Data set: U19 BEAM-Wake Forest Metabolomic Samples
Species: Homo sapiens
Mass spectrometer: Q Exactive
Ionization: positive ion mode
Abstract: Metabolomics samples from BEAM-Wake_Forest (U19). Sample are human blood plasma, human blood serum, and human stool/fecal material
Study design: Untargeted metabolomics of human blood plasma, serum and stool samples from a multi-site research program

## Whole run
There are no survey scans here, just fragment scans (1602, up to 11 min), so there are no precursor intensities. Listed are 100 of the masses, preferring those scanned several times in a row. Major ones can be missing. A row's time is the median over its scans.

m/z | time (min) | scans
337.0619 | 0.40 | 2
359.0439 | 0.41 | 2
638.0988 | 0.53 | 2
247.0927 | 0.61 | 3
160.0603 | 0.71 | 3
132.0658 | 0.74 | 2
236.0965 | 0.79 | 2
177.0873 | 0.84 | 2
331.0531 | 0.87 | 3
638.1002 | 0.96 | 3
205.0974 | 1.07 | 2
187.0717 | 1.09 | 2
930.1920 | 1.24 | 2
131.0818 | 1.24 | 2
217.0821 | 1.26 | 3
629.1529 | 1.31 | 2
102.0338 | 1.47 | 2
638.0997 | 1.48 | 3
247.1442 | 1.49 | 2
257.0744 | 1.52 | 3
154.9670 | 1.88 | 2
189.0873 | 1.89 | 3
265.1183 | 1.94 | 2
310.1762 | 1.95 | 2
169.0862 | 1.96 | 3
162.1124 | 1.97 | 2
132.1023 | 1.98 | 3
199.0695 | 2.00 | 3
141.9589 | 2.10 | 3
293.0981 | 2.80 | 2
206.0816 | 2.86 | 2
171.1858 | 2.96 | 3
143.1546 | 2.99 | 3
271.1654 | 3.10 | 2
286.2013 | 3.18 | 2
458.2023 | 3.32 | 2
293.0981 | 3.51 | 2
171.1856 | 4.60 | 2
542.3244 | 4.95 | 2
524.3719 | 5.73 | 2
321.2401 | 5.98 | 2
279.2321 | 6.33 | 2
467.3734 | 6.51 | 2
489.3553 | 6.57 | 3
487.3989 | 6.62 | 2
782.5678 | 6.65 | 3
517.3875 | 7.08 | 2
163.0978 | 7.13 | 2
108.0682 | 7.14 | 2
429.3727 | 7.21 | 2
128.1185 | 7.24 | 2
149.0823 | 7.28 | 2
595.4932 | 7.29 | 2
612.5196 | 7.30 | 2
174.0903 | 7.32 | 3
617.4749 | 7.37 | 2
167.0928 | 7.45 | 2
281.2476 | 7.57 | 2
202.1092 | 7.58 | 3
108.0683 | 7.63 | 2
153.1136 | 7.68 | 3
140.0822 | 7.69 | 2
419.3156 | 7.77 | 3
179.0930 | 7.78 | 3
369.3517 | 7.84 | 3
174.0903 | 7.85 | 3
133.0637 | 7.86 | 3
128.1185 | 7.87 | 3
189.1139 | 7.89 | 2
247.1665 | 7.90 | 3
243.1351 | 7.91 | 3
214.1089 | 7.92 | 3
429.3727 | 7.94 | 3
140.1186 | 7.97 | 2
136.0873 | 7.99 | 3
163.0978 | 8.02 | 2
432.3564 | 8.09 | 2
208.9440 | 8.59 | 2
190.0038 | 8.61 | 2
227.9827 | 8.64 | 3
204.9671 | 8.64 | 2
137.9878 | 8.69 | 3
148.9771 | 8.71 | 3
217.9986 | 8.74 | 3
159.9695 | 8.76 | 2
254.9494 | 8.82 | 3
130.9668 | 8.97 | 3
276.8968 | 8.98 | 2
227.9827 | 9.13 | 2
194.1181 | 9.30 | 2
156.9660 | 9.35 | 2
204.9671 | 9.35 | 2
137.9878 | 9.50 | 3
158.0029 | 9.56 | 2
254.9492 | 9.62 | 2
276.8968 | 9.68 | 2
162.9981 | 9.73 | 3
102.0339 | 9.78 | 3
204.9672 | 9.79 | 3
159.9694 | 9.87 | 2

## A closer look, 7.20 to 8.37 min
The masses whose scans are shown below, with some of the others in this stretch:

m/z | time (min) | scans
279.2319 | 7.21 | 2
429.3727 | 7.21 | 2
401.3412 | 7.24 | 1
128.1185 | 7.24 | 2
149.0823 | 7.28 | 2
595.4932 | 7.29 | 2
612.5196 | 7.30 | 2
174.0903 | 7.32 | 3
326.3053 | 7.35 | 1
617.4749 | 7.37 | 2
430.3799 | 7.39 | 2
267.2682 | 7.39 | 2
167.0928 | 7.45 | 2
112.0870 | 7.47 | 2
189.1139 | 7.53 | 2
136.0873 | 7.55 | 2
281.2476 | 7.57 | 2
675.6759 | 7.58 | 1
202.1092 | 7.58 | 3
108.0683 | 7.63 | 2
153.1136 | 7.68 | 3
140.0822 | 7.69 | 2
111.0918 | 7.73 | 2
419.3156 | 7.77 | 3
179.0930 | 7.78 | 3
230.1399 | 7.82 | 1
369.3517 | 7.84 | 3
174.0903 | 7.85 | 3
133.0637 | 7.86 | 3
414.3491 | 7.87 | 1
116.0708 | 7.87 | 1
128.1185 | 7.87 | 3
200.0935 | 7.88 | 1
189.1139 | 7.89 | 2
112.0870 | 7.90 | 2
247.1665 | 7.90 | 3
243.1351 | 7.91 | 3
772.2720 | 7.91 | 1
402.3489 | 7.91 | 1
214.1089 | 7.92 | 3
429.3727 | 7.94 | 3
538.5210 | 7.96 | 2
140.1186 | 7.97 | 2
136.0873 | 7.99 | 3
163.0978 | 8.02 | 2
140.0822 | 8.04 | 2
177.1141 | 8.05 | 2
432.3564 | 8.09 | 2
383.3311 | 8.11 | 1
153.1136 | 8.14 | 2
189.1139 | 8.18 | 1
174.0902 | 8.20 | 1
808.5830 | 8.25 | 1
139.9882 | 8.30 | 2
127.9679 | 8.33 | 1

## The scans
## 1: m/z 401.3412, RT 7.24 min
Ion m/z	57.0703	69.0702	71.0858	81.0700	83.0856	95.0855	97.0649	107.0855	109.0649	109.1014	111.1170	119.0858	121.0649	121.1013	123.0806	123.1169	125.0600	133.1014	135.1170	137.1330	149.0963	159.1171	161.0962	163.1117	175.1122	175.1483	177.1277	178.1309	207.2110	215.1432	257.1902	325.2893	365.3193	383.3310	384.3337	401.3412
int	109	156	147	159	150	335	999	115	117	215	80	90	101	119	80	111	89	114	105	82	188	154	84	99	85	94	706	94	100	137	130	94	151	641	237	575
C27H44O2, [M+H]+: 7-alpha-hydroxy-4-cholesten-3-one or an isomer (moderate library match). CC(C)CCCC(C)C1CCC2C3C(O)CC4=CC(=O)CCC4(C)C3CCC12C The spectrum does not separate it from 7alpha-Hydroxy-4-cholesten-3-one (CC(C)CCCC(C)C1CCC2C3C(O)C=C4CC(=O)CCC4(C)C3CCC12C). Class: Lipids and lipid-like molecules > Steroids and steroid derivatives.

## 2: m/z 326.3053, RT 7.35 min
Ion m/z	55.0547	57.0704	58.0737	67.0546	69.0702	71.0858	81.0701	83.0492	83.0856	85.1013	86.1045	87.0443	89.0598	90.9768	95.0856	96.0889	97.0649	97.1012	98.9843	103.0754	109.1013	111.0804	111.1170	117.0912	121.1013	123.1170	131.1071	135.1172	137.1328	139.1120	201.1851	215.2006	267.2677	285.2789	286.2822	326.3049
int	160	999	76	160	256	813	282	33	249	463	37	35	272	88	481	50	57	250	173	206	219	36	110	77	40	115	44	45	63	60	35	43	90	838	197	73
The ion is C20H40NO2+. (p = 0.99)

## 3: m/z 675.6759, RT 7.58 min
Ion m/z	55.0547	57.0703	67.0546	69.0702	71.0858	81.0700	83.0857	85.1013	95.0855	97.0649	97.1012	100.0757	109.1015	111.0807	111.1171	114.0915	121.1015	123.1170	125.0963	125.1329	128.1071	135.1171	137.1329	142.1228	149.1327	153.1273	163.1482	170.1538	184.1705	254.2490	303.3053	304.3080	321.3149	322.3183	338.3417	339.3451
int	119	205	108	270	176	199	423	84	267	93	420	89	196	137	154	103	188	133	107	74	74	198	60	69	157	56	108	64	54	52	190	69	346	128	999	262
The ion is C44H87N2O2+. (p = 0.99) Likely class: Fatty Acyls.

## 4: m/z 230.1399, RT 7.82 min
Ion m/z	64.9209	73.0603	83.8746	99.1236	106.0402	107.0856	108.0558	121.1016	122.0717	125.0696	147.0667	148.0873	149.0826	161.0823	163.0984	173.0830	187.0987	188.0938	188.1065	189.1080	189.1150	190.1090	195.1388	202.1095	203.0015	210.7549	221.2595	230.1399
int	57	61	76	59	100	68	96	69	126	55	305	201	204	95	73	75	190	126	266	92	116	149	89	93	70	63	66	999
Mass differences fit C2H4 to 202.1095, C3H6 to 188.0938. Best ion formula, uncertain: C12H16N5+. (p = 0.56)

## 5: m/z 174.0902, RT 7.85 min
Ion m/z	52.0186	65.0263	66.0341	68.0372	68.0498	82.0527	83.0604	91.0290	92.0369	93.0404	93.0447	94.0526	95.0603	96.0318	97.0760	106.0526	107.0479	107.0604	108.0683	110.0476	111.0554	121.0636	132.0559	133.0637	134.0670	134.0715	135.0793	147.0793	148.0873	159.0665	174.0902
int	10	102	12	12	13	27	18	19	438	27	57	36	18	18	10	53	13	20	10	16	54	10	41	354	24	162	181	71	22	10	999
Mass differences fit HCN to 147.0793. Fragments with one fitting formula: 134.0715 C7H8N3+, 132.0559 C7H6N3+. No formula scored well. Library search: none.

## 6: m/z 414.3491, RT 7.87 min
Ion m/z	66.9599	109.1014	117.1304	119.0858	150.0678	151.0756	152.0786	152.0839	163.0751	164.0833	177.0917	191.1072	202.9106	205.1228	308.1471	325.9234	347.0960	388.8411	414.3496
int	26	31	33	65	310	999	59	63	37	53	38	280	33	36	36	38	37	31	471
Fragments with one fitting formula: 151.0756 C9H11O2+, 119.0858 C9H11+. No formula scored well. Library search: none.

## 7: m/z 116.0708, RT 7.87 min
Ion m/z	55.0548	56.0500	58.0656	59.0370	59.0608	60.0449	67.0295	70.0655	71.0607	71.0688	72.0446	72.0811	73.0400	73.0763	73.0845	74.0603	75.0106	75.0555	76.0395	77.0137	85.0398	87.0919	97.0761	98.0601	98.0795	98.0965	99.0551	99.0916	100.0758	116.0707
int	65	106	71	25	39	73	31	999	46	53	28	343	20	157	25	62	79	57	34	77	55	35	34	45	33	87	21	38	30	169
Mass differences fit CO2 to 72.0811, CH2O2 to 70.0655, C2H4O2 to 56.0500. [M+H]+ of C5H9NO2, probably Proline, O=C(O)C1CCCN1. (p = 0.71).
Structure candidates for C5H9NO2 [M+H]+, most likely first: Proline, O=C(O)C1CCCN1 (0.71) | 2-(prop-1-enylamino)acetic acid, CC=CNCC(=O)O (0.05) | other (0.24)

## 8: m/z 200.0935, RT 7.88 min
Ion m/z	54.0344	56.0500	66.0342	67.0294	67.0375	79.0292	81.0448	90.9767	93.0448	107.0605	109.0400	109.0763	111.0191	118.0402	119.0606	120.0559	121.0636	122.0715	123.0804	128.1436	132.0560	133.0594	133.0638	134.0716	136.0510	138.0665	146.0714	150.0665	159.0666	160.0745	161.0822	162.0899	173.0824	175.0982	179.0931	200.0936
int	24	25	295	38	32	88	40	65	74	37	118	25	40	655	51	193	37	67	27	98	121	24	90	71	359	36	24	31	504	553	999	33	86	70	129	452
Best ion formula, uncertain: C10H10N5+. The call may need more than this one scan. (p = 0.77)

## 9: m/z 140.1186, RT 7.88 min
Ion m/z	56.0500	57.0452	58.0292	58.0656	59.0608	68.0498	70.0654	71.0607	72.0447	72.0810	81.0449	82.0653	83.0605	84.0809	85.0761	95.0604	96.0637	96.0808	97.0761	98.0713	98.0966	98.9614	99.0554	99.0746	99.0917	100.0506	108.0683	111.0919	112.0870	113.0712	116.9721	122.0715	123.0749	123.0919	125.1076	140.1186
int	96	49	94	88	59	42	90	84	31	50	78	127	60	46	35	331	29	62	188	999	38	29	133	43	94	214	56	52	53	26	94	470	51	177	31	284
Mass differences fit NH3 to 123.0919, C3H6 to 98.0713, C2H7N to 95.0604. Likely formula C7H13N3 ([M+H]+, ion C7H14N3+). (p = 0.87)

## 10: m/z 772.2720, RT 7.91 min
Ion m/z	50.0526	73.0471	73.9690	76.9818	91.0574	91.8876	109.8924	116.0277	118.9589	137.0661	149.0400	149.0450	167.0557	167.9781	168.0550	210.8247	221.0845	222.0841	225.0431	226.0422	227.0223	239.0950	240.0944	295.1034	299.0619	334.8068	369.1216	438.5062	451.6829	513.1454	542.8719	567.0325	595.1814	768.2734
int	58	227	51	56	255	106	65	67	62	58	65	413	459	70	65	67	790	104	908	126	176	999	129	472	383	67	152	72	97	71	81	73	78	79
Reads as siloxane background ion. (p = 0.95)

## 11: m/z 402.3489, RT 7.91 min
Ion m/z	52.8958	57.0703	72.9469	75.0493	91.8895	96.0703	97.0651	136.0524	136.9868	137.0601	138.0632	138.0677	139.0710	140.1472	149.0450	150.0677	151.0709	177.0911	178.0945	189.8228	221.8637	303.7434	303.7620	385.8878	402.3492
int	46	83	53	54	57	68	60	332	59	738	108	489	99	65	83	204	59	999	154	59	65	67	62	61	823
Fragments with one fitting formula: 149.0450 C5H9O5+, 137.0601 C8H9O2+, 97.0651 C6H9O+, 57.0703 C4H9+. No formula scored well. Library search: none.

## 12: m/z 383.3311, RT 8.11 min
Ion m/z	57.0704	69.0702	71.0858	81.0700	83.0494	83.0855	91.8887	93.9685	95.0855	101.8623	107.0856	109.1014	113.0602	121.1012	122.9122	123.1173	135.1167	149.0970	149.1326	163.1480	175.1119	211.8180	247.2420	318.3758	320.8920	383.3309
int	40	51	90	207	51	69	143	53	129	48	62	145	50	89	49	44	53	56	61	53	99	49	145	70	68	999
Tentatively Cholest-4,6-Dien-3-One, CC(C)CCCC(C)C1CCC2C3C=CC4=CC(=O)CCC4(C)C3CCC12C (C27H42O, [M+H]+). (p = 0.55).
Structure candidates, most likely first: Cholest-4,6-Dien-3-One, CC(C)CCCC(C)C1CCC2C3C=CC4=CC(=O)CCC4(C)C3CCC12C as [M+H]+ (0.55) | 3,5-cholestadien-7-one, CC(C)CCCC(C)C1CCC2C3C(=O)C=C4C=CCCC4(C)C3CCC12C as [M+H]+ (0.11) | CC(C)CCCC(C)C1CCC2C3CC=C4CC(O)CC(O)(O)C4(C)C3CCC12C as [M+H-2H2O]+ (0.04) | other (0.30)

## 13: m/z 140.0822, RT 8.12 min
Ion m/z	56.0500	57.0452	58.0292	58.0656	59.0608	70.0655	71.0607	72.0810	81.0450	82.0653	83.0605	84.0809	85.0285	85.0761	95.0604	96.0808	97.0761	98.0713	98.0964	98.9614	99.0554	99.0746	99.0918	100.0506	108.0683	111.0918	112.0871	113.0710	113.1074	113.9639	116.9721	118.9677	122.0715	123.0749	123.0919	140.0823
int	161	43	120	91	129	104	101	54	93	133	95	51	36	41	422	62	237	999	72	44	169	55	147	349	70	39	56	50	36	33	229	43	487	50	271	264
Mass differences fit H2O to 122.0715, C2H2O to 98.0713, HNCO to 97.0761, CH3NO to 95.0604. Likely formula C6H9N3O ([M+H]+, ion C6H10N3O+). (p = 0.84)

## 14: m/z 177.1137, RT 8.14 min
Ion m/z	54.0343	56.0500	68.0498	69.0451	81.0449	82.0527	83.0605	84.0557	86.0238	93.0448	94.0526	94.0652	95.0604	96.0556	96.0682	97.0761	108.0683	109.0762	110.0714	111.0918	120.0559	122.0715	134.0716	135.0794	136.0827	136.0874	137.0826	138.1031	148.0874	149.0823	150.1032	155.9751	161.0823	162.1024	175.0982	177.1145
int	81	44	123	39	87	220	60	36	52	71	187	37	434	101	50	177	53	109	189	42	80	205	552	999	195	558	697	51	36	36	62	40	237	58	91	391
Best ion formula, uncertain: C9H13N4+. This scan alone may not settle the call. (p = 0.90)

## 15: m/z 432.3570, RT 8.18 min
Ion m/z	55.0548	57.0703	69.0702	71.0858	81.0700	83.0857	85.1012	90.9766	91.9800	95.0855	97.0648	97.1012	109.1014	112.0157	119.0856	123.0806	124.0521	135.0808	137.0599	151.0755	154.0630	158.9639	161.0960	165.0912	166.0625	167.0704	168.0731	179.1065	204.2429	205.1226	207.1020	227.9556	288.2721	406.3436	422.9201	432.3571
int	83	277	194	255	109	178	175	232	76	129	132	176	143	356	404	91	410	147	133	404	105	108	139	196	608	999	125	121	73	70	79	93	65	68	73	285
Fragments with one fitting formula: 167.0704 C9H11O3+, 151.0755 C9H11O2+, 119.0856 C9H11+, 71.0858 C5H11+, 57.0703 C4H9+. No formula scored well. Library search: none.

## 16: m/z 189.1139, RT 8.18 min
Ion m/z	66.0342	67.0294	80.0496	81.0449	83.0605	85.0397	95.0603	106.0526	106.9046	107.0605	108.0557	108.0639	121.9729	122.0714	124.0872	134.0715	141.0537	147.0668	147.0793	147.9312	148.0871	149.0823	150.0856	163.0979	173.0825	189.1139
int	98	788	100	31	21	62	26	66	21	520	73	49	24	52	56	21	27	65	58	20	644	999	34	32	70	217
Best ion formula, uncertain: C10H13N4+. (p = 0.69)

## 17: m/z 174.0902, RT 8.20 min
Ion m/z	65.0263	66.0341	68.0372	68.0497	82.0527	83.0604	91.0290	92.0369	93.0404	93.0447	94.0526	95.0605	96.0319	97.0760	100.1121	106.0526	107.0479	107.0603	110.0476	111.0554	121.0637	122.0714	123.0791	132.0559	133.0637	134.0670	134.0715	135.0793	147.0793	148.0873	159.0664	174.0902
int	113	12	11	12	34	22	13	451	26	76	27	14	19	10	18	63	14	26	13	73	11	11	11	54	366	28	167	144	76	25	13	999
Mass differences fit HCN to 147.0793. Fragments with one fitting formula: 134.0715 C7H8N3+, 132.0559 C7H6N3+, 107.0603 C6H7N2+. No formula scored well. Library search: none.

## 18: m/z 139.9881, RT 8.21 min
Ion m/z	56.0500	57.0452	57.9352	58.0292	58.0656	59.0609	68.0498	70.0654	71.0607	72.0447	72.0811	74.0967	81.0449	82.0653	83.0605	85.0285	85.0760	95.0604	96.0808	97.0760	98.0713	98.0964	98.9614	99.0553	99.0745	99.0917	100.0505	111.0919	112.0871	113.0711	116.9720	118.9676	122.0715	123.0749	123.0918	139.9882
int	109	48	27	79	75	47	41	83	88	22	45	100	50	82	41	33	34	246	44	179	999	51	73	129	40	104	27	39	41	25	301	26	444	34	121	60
Reads as inorganic or metal-containing ion. This scan alone may not settle the call. (p = 0.78)

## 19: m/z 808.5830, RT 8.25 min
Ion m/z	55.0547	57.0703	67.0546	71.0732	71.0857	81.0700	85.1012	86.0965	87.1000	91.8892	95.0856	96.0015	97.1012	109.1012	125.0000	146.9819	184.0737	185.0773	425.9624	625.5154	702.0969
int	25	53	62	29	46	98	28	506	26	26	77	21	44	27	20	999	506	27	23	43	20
Best ion formula, uncertain: C44H84NNaO8P+. (p = 0.52)

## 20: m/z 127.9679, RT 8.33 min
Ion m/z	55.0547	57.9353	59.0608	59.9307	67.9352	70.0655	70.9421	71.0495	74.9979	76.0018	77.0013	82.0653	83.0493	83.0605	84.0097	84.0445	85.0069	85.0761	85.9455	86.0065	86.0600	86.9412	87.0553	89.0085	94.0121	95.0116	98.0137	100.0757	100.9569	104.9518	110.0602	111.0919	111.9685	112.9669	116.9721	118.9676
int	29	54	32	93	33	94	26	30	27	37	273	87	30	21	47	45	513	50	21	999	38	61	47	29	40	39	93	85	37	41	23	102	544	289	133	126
No formula scored well. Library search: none.

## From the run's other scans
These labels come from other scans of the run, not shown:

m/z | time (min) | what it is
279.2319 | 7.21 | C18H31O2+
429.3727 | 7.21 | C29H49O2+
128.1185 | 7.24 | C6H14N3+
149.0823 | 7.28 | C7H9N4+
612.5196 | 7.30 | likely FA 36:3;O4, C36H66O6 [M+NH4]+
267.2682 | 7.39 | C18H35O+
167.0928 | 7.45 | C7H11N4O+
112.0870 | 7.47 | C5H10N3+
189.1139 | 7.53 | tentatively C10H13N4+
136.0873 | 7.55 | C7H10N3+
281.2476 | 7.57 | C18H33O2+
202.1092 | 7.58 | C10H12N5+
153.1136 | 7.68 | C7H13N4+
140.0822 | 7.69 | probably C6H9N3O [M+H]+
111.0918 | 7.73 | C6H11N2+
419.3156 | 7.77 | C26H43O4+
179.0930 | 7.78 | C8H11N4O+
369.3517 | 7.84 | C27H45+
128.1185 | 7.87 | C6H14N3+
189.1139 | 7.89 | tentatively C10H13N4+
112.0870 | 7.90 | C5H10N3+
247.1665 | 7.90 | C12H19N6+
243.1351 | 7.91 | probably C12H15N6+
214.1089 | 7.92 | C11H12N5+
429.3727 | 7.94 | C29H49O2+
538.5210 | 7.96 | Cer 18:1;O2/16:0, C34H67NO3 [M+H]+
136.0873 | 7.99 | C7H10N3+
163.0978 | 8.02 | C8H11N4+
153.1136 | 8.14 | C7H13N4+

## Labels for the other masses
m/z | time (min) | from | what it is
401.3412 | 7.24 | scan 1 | tentatively 7-alpha-hydroxy-4-cholesten-3-one or an isomer, C27H44O2 [M+H]+
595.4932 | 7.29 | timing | probably [M+H]+ of the molecule that gives 612.5196 (likely FA 36:3;O4)
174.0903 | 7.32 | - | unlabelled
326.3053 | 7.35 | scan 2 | C20H40NO2+
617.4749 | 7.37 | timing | probably [M+Na]+ of the molecule that gives 612.5196 (likely FA 36:3;O4)
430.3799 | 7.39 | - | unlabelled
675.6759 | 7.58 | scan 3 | C44H87N2O2+
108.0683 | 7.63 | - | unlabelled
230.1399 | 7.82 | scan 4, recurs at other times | tentatively C12H16N5+ (perhaps background, or a peak's tail)
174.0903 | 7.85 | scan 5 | unlabelled
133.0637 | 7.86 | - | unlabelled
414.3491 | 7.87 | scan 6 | unlabelled
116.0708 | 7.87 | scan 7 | likely Proline, C5H9NO2 [M+H]+
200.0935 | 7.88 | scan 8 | tentatively C10H10N5+
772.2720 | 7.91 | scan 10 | probably a siloxane background ion
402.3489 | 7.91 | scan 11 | unlabelled
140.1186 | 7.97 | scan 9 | probably C7H13N3 [M+H]+
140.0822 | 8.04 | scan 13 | probably C6H9N3O [M+H]+
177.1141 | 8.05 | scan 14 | tentatively C9H13N4+
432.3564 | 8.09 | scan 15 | unlabelled
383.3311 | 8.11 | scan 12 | tentatively Cholest-4,6-Dien-3-One, C27H42O [M+H]+
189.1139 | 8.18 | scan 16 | tentatively C10H13N4+
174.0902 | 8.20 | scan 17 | unlabelled
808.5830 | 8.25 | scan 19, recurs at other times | tentatively C44H84NNaO8P+ (perhaps background, or a peak's tail)
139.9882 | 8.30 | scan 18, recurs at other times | probably an inorganic or metal-containing ion (perhaps background, or a peak's tail)
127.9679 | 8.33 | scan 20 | unlabelled

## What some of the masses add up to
- At 7.30 min, 3 masses probably come from one molecule, likely FA 36:3;O4 (C36H66O6): 612.5196 [M+NH4]+, 595.4932 [M+H]+ and 617.4749 [M+Na]+.